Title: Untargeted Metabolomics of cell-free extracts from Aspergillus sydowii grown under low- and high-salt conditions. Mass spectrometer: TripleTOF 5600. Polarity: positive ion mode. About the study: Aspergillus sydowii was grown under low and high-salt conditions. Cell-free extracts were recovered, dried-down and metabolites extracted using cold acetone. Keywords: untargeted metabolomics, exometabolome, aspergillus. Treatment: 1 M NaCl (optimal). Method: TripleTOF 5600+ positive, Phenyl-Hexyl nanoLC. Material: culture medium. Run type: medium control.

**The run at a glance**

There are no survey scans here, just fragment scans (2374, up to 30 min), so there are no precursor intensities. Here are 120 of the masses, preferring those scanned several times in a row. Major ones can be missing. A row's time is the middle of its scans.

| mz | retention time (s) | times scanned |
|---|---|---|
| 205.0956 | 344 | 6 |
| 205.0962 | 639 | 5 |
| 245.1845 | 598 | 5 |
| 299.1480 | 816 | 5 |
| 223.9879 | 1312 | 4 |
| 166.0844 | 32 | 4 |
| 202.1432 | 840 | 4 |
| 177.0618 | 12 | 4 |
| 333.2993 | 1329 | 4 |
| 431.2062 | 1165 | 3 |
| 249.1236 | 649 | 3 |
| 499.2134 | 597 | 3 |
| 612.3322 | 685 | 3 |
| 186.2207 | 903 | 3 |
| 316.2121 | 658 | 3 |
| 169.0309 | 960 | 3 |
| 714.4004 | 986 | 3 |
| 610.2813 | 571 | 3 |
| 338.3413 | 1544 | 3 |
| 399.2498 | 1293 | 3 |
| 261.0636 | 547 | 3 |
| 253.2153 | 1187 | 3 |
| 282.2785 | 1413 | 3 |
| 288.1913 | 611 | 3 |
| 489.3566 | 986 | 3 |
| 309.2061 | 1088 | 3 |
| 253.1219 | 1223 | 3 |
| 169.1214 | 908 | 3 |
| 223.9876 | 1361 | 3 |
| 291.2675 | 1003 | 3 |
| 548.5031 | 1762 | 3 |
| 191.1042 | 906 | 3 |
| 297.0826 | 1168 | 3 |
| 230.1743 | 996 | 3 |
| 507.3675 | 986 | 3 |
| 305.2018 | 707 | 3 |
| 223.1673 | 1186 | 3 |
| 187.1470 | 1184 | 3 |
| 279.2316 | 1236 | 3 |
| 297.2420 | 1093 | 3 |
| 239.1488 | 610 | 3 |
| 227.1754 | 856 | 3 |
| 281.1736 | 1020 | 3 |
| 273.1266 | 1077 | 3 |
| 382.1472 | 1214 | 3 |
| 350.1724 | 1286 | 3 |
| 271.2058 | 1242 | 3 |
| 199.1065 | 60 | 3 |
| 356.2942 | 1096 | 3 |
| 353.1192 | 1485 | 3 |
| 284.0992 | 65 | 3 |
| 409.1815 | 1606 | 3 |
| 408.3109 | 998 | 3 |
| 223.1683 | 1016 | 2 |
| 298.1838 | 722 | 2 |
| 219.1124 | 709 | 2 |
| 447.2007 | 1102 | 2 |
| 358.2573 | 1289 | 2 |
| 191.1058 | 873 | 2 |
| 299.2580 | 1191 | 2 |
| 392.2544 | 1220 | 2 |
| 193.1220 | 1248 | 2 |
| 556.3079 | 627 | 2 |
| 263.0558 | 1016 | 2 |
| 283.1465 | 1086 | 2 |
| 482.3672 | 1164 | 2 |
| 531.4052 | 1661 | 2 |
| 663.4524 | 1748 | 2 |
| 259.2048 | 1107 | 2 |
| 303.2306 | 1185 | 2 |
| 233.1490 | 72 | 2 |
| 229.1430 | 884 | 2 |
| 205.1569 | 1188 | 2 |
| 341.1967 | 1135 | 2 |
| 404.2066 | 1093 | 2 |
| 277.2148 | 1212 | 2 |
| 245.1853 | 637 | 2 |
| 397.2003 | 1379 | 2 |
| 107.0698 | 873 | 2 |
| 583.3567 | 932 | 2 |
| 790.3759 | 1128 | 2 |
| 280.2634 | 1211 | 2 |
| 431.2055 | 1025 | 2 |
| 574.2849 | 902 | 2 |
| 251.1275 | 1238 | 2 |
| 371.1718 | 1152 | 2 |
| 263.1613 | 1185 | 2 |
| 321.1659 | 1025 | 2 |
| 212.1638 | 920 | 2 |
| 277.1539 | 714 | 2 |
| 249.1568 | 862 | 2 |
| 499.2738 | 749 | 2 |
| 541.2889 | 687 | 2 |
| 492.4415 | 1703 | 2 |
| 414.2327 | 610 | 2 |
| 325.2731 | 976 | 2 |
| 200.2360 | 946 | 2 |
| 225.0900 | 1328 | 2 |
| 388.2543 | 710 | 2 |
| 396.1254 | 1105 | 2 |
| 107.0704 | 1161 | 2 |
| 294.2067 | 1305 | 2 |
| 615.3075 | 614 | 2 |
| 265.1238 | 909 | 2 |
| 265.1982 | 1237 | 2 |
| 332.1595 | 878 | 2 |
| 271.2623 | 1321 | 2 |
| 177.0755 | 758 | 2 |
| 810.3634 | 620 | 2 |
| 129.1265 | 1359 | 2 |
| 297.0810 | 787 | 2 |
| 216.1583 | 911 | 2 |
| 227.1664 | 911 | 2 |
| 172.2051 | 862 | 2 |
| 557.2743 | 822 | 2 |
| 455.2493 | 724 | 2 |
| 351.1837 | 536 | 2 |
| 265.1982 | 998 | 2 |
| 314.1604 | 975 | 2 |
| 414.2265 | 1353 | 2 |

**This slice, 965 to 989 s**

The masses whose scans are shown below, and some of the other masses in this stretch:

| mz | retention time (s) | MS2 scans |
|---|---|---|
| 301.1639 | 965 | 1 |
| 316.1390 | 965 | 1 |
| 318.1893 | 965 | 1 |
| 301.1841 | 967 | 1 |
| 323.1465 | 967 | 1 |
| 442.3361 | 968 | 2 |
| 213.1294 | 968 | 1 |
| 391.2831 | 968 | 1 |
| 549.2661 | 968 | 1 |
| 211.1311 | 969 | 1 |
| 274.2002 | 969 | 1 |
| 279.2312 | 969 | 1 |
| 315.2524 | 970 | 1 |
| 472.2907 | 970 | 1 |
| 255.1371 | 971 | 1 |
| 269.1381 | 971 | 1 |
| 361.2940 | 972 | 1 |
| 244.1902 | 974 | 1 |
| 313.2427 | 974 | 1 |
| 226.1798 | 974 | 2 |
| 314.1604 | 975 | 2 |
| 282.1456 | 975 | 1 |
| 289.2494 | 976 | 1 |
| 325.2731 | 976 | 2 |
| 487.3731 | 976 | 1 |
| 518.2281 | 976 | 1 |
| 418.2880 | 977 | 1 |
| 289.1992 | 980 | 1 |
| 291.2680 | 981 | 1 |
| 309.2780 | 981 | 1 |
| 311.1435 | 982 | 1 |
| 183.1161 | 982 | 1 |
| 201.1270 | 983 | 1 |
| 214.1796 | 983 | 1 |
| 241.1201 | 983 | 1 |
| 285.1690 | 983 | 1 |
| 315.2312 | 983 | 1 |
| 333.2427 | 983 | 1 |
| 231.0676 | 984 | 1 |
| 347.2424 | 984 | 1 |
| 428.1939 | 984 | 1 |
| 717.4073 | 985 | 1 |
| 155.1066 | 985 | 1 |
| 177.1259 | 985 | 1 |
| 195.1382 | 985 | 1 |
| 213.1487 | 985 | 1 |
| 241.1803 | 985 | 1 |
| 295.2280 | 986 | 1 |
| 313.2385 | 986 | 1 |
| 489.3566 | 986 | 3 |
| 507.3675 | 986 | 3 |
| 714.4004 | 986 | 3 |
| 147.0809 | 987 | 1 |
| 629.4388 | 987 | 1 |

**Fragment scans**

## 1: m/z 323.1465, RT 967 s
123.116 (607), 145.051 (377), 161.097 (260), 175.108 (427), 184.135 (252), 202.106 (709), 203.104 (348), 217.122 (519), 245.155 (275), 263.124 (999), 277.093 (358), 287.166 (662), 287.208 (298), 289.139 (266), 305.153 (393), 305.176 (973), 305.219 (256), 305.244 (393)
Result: Tentative composition C15H24NaO6+. This spectrum alone may not be enough to confirm it.

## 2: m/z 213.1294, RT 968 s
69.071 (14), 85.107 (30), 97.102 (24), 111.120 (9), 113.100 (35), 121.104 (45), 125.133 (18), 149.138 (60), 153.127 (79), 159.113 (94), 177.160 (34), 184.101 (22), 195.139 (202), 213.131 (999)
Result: Low-mass fragments fit 125.133 C9H17+, 69.071 C5H9+.

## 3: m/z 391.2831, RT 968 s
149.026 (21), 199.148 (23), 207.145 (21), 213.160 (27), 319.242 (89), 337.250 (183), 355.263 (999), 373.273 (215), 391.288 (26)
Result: Ion formula C24H39O4+; adduct and structure open. Confidence 1.00. Class: Steroids and steroid derivatives.
Peak formulas, by exact mass:
  319.242 = C24H31+
  337.250 = C24H33O+ (3 H2O lost)
  355.263 = C24H35O2+ (2 H2O lost)
  373.273 = C24H37O3+ (H2O lost)
  391.288 = C24H39O4+ precursor

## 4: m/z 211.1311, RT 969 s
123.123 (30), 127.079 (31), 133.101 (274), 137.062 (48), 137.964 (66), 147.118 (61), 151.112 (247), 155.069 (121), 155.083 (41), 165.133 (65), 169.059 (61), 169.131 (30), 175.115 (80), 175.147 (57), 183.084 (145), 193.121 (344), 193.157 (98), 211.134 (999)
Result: Ion formula C12H19O3+; adduct and structure open. Confidence 0.99.
Ranked candidates for C12H18O3 [M+H]+:
  Jasmonic acid, CCC=CCC1C(=O)CCC1CC(=O)O: 21%
  2-[2-(3-methylbut-2-enyl)-3-oxocyclopentyl]acetic acid, CC(C)=CCC1C(=O)CCC1CC(=O)O: 6%
  not listed: 73%
Peak formulas, by exact mass:
  133.101 = C10H13+ (C2H6O3 lost)
  147.118 = C11H15+ (CH2O2 + H2O lost)
  151.112 = C10H15O+ (C2H4O2 lost)
  155.069 = C8H11O3+ (C4H8 lost)
  193.121 = C12H17O2+ (H2O lost)
  211.134 = C12H19O3+ precursor

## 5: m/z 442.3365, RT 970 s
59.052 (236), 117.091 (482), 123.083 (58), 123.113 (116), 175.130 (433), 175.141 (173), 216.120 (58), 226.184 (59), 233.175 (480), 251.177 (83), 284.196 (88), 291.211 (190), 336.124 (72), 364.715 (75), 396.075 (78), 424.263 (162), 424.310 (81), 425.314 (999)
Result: Tentatively PPG (7), CC(O)COC(C)COC(C)COC(C)COC(C)COC(C)COC(C)CO (C21H44O8, [M+NH4]+). A better scan would help confirm this. Confidence 0.56.
Ranked candidates for C21H44O8 [M+NH4]+:
  PPG (7), CC(O)COC(C)COC(C)COC(C)COC(C)COC(C)COC(C)CO: 56%
  not listed: 44%
Peak formulas, by exact mass:
  117.091 = C6H13O2+
  233.175 = C12H25O4+
  425.314 = C21H45O8+ (NH3 lost)

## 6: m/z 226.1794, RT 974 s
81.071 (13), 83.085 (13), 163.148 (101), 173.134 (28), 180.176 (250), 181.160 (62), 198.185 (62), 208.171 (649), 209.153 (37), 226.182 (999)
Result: Ion formula C13H24NO2+; adduct and structure open. Confidence 1.00.
Peak formulas, by exact mass:
  163.148 = C12H19+ (CH5NO2 lost)
  173.134 = C13H17+ (2 H2O + NH3 lost)
  180.176 = C12H22N+ (CH2O2 lost)
  181.160 = C12H21O+ (CH3NO lost)
  198.185 = C12H24NO+ (CO lost)
  208.171 = C13H22NO+ (H2O lost)
  209.153 = C13H21O2+ (NH3 lost)
  226.182 = C13H24NO2+ precursor

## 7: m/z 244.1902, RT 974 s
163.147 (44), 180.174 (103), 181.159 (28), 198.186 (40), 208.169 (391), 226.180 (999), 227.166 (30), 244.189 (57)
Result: Ion formula C13H26NO3+; adduct and structure open. Confidence 1.00.
Peak formulas, by exact mass:
  163.147 = C12H19+
  180.174 = C12H22N+ (CH2O2 + H2O lost)
  208.169 = C13H22NO+ (2 H2O lost)
  226.180 = C13H24NO2+ (H2O lost)
  244.189 = C13H26NO3+ precursor

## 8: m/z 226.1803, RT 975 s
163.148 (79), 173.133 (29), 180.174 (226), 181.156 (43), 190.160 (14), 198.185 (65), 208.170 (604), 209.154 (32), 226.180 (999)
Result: Ion formula C13H24NO2+; adduct and structure open. Confidence 1.00.
Peak formulas, by exact mass:
  163.148 = C12H19+ (CH5NO2 lost)
  173.133 = C13H17+ (2 H2O + NH3 lost)
  180.174 = C12H22N+ (CH2O2 lost)
  198.185 = C12H24NO+ (CO lost)
  208.170 = C13H22NO+ (H2O lost)
  209.154 = C13H21O2+ (NH3 lost)
  226.180 = C13H24NO2+ precursor

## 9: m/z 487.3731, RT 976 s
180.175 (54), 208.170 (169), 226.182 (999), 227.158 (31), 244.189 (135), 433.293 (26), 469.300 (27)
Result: Ion formula C26H51N2O6+; adduct and structure open. Confidence 0.97.
Peak formulas, by exact mass:
  180.175 = C12H22N+
  208.170 = C13H22NO+
  226.182 = C13H24NO2+
  244.189 = C13H26NO3+

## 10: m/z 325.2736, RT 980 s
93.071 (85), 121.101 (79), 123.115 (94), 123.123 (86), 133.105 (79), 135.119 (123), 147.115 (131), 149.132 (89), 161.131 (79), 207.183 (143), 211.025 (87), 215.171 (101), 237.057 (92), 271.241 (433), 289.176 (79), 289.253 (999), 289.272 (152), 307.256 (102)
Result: Tentative composition C20H37O3+. Confidence 0.86.
Peak formulas, by exact mass:
  93.071 = C7H9+
  121.101 = C9H13+
  123.115 = C9H15+
  135.119 = C10H15+ (C10H22O3 lost)
  149.132 = C11H17+ (C9H20O3 lost)
  161.131 = C12H17+
  271.241 = C20H31+ (3 H2O lost)
  289.253 = C20H33O+ (2 H2O lost)

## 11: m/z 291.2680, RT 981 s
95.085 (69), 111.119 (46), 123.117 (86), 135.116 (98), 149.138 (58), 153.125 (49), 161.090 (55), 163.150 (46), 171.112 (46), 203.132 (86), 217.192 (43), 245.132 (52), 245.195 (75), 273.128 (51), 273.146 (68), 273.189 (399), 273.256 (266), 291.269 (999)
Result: Tentative composition C20H35O+.

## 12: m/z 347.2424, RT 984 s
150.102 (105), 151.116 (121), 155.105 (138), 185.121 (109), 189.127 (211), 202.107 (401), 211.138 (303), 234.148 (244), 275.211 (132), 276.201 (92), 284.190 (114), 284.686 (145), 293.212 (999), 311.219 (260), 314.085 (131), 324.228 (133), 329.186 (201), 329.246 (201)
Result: Tentative composition C18H35O6+.

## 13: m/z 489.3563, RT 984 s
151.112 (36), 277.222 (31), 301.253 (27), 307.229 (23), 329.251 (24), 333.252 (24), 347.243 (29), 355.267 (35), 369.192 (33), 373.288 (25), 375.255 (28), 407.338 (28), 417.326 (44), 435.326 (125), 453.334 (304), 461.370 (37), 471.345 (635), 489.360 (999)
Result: Ion formula C30H49O5+; adduct and structure open. Confidence 1.00.
Peak formulas, by exact mass:
  151.112 = C10H15O+
  301.253 = C21H33O+ (C9H16O4 lost)
  355.267 = C24H35O2+ (C6H14O3 lost)
  373.288 = C28H37+
  375.255 = C23H35O4+ (C7H14O lost)
  435.326 = C30H43O2+ (3 H2O lost)
  453.334 = C30H45O3+ (2 H2O lost)
  471.345 = C30H47O4+ (H2O lost)
  489.360 = C30H49O5+ precursor

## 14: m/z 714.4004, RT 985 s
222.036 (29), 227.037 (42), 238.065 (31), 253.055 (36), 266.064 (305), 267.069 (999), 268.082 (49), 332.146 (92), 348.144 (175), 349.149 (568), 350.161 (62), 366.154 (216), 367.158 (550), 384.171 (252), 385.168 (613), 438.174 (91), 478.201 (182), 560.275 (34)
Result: Candidate ion formulas, none certain: C43H56NO8+, score 0.10.

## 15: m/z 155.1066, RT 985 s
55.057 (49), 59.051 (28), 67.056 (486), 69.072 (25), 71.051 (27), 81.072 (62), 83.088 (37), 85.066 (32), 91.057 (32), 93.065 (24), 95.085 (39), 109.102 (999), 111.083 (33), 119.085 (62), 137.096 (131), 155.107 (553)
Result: Ion formula C9H15O2+; adduct and structure open. Confidence 1.00.
Peak formulas, by exact mass:
  67.056 = C5H7+ (C4H8O2 lost)
  109.102 = C8H13+ (CH2O2 lost)
  119.085 = C9H11+ (2 H2O lost)
  137.096 = C9H13O+ (H2O lost)
  155.107 = C9H15O2+ precursor

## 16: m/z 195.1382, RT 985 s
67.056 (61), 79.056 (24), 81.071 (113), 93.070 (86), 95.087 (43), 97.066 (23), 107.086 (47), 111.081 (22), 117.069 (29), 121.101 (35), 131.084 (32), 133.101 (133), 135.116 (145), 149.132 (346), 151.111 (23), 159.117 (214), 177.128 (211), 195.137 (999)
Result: Ion formula C12H19O2+; adduct and structure open. Confidence 1.00.
Peak formulas, by exact mass:
  79.056 = C6H7+ (C6H12O2 lost)
  81.071 = C6H9+ (C6H10O2 lost)
  93.070 = C7H9+ (C5H10O2 lost)
  95.087 = C7H11+ (C5H8O2 lost)
  97.066 = C6H9O+ (C6H10O lost)
  107.086 = C8H11+ (C4H8O2 lost)
  111.081 = C7H11O+ (C5H8O lost)
  117.069 = C9H9+
  121.101 = C9H13+ (C3H6O2 lost)
  131.084 = C10H11+
  133.101 = C10H13+ (C2H6O2 lost)
  135.116 = C10H15+ (C2H4O2 lost)
  149.132 = C11H17+ (CH2O2 lost)
  151.111 = C10H15O+ (C2H4O lost)
  159.117 = C12H15+ (2 H2O lost)
  177.128 = C12H17O+ (H2O lost)
  195.137 = C12H19O2+ precursor

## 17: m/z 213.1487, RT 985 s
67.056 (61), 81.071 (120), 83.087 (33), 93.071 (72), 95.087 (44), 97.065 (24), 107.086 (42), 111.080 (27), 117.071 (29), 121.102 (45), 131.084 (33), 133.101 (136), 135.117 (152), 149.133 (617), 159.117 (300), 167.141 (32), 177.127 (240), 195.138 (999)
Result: Ion formula C12H21O3+; adduct and structure open. Confidence 1.00.
Peak formulas, by exact mass:
  67.056 = C5H7+ (C7H14O3 lost)
  81.071 = C6H9+ (C6H12O3 lost)
  93.071 = C7H9+ (C5H12O3 lost)
  95.087 = C7H11+ (C5H10O3 lost)
  107.086 = C8H11+ (C4H10O3 lost)
  121.102 = C9H13+ (C3H8O3 lost)
  133.101 = C10H13+
  135.117 = C10H15+ (C2H6O3 lost)
  149.133 = C11H17+ (CH2O2 + H2O lost)
  159.117 = C12H15+ (3 H2O lost)
  177.127 = C12H17O+ (2 H2O lost)
  195.138 = C12H19O2+ (H2O lost)

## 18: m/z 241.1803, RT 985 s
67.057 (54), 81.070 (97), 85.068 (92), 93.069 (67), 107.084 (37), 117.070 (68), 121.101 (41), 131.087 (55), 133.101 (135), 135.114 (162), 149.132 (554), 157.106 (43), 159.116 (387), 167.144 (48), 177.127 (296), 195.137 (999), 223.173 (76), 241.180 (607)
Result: C14H25O3+; most likely C14H24O3 as [M+H]+. No structure assigned. Confidence 0.76. Class: Fatty Acyls.
Ranked candidates for C14H24O3 [M+H]+:
  ethyl 7-(2-oxocyclopentyl)heptanoate, CCOC(=O)CCCCCCC1CCCC1=O: 26%
  ethyl 6-(2-oxocyclohexyl)hexanoate, CCOC(=O)CCCCCC1CCCCC1=O: 4%
  not listed: 70%
Peak formulas, by exact mass:
  81.070 = C6H9+ (C8H16O3 lost)
  93.069 = C7H9+ (C7H16O3 lost)
  117.070 = C9H9+
  121.101 = C9H13+ (C5H12O3 lost)
  131.087 = C10H11+
  149.132 = C11H17+ (C3H8O3 lost)
  159.116 = C12H15+
  167.144 = C11H19O+ (C3H6O2 lost)
  177.127 = C12H17O+
  195.137 = C12H19O2+ (C2H6O lost)
  241.180 = C14H25O3+ precursor

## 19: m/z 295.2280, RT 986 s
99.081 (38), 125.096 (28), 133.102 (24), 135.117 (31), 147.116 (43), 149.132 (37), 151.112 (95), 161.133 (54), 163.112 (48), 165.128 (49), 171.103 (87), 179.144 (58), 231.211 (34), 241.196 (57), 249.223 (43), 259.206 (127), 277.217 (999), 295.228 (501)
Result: Ion formula C18H31O3+; adduct and structure open. Confidence 0.98. Class: Fatty Acyls.
Peak formulas, by exact mass:
  147.116 = C11H15+ (C7H16O3 lost)
  151.112 = C10H15O+ (C8H16O2 lost)
  161.133 = C12H17+ (C6H14O3 lost)
  163.112 = C11H15O+ (C7H16O2 lost)
  165.128 = C11H17O+ (C7H14O2 lost)
  171.103 = C9H15O3+ (C9H16 lost)
  179.144 = C12H19O+ (C6H12O2 lost)
  241.196 = C18H25+ (3 H2O lost)
  249.223 = C17H29O+ (CH2O2 lost)
  259.206 = C18H27O+ (2 H2O lost)
  277.217 = C18H29O2+ (H2O lost)
  295.228 = C18H31O3+ precursor

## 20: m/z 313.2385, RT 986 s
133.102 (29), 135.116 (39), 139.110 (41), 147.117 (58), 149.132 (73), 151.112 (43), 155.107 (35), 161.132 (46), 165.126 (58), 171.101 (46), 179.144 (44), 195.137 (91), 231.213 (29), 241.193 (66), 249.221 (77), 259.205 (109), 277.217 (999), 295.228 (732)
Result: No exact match. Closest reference: FA 18:2;O ([M+H]+ 297.2424), shifted by +15.9949 (+O). That gives C18H32O4 ([M+H]+). The scaffold is a hypothesis.
Peak formulas, by exact mass:
  133.102 = C10H13+
  135.116 = C10H15+ (C8H18O4 lost)
  139.110 = C9H15O+ (C9H18O3 lost)
  147.117 = C11H15+
  149.132 = C11H17+ (C7H16O4 lost)
  151.112 = C10H15O+ (C8H18O3 lost)
  155.107 = C9H15O2+ (C9H18O2 lost)
  161.132 = C12H17+
  165.126 = C11H17O+ (C7H16O3 lost)
  179.144 = C12H19O+ (C6H14O3 lost)
  195.137 = C12H19O2+ (C6H14O2 lost)
  249.221 = C17H29O+ (CH2O2 + H2O lost)
  259.205 = C18H27O+ (3 H2O lost)
  277.217 = C18H29O2+ (2 H2O lost)
  295.228 = C18H31O3+ (H2O lost)

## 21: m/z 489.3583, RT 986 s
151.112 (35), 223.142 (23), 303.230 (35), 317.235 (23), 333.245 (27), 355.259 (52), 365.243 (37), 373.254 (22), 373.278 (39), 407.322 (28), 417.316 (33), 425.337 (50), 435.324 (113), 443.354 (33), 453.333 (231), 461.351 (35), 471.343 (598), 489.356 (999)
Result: Ion formula C30H49O5+; adduct and structure open. Confidence 1.00.
Peak formulas, by exact mass:
  151.112 = C10H15O+
  303.230 = C20H31O2+ (C10H18O3 lost)
  333.245 = C21H33O3+ (C9H16O2 lost)
  355.259 = C24H35O2+ (C6H14O3 lost)
  373.278 = C24H37O3+ (C6H12O2 lost)
  417.316 = C30H41O+
  425.337 = C29H45O2+ (CH2O2 + H2O lost)
  435.324 = C30H43O2+ (3 H2O lost)
  443.354 = C29H47O3+ (CH2O2 lost)
  453.333 = C30H45O3+ (2 H2O lost)
  471.343 = C30H47O4+ (H2O lost)
  489.356 = C30H49O5+ precursor

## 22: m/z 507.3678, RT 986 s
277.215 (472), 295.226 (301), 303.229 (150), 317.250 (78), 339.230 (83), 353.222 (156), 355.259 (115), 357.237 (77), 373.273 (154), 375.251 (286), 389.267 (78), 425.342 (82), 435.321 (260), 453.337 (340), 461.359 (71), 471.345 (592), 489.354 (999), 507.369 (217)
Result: Tentative composition C30H51O6+. Confidence 0.77.
Peak formulas, by exact mass:
  277.215 = C18H29O2+
  295.226 = C18H31O3+
  303.229 = C20H31O2+
  317.250 = C21H33O2+ (C9H18O4 lost)
  373.273 = C24H37O3+ (C6H14O3 lost)
  375.251 = C23H35O4+ (C7H16O2 lost)
  389.267 = C24H37O4+ (C6H14O2 lost)
  425.342 = C29H45O2+
  435.321 = C30H43O2+
  453.337 = C30H45O3+ (3 H2O lost)
  461.359 = C29H49O4+ (CH2O2 lost)
  471.345 = C30H47O4+ (2 H2O lost)
  489.354 = C30H49O5+ (H2O lost)
  507.369 = C30H51O6+ precursor

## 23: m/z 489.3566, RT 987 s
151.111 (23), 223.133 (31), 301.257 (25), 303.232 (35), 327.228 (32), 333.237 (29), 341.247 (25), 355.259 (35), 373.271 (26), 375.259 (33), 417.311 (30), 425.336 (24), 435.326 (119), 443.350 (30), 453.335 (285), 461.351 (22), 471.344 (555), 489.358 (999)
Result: Ion formula C30H49O5+; adduct and structure open. Confidence 1.00.
Peak formulas, by exact mass:
  151.111 = C10H15O+
  223.133 = C13H19O3+
  303.232 = C20H31O2+ (C10H18O3 lost)
  341.247 = C23H33O2+ (C7H16O3 lost)
  373.271 = C24H37O3+ (C6H12O2 lost)
  417.311 = C30H41O+
  435.326 = C30H43O2+ (3 H2O lost)
  443.350 = C29H47O3+ (CH2O2 lost)
  453.335 = C30H45O3+ (2 H2O lost)
  471.344 = C30H47O4+ (H2O lost)
  489.358 = C30H49O5+ precursor

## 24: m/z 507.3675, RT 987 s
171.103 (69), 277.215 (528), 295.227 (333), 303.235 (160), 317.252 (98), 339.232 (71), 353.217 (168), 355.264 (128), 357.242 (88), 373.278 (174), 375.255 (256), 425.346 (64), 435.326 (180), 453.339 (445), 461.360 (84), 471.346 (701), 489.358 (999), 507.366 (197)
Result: Tentative composition C30H51O6+. Confidence 0.77.
Peak formulas, by exact mass:
  171.103 = C9H15O3+
  277.215 = C18H29O2+
  295.227 = C18H31O3+
  303.235 = C20H31O2+
  373.278 = C24H37O3+ (C6H14O3 lost)
  375.255 = C23H35O4+ (C7H16O2 lost)
  425.346 = C29H45O2+
  435.326 = C30H43O2+
  453.339 = C30H45O3+ (3 H2O lost)
  461.360 = C29H49O4+ (CH2O2 lost)
  471.346 = C30H47O4+ (2 H2O lost)
  489.358 = C30H49O5+ (H2O lost)
  507.366 = C30H51O6+ precursor

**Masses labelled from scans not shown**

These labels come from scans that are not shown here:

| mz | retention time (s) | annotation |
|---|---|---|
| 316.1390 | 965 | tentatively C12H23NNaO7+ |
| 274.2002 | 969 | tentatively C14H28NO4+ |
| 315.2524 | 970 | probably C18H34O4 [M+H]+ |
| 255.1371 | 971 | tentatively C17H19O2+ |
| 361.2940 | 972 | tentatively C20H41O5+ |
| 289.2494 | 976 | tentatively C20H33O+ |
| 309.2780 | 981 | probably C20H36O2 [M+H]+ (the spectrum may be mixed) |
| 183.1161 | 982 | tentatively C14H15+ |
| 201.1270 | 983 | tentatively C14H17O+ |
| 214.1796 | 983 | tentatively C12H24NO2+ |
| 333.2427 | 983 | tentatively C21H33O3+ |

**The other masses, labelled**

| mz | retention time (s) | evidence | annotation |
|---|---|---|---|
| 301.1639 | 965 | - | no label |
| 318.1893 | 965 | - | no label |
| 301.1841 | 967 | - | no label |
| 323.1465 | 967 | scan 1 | tentatively C15H24NaO6+ |
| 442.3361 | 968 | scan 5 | tentatively PPG (7), C21H44O8 [M+NH4]+, usually a lab contaminant |
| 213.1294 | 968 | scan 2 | no label |
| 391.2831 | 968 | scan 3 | C24H39O4+ |
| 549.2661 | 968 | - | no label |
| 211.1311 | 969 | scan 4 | C12H19O3+ |
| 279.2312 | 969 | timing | probably [M+H-2H2O]+ of the molecule that gives 315.2524 (C18H34O4) |
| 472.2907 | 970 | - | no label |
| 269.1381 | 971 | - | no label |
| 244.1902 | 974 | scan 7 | C13H26NO3+ |
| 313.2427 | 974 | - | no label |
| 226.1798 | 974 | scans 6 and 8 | C13H24NO2+ |
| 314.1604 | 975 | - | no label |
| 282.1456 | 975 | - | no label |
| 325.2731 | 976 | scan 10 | tentatively C20H37O3+ |
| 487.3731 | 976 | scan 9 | C26H51N2O6+ |
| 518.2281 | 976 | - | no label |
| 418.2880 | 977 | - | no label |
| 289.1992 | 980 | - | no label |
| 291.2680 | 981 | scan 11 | tentatively C20H35O+ |
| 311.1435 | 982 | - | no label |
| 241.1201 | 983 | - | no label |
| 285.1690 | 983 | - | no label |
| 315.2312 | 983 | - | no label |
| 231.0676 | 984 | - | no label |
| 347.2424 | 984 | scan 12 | tentatively C18H35O6+ |
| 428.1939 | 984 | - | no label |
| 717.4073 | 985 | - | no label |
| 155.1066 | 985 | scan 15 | C9H15O2+ |
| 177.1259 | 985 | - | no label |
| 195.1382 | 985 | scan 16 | C12H19O2+ |
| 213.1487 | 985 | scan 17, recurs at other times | C12H21O3+ (perhaps background, or a peak's tail) |
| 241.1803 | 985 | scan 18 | probably C14H24O3 [M+H]+ |
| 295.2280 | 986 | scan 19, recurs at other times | C18H31O3+ (perhaps background, or a peak's tail) |
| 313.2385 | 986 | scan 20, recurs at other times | probably C18H32O4 [M+H]+ (perhaps background, or a peak's tail) |
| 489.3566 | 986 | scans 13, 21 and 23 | C30H49O5+ |
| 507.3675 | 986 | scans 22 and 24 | tentatively C30H51O6+ |
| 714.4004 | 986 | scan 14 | no label |
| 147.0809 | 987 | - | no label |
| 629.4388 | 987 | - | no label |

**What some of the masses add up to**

- At 970 s, 2 masses probably come from one molecule, C18H34O4: 315.2524 [M+H]+ and 279.2312 [M+H-2H2O]+.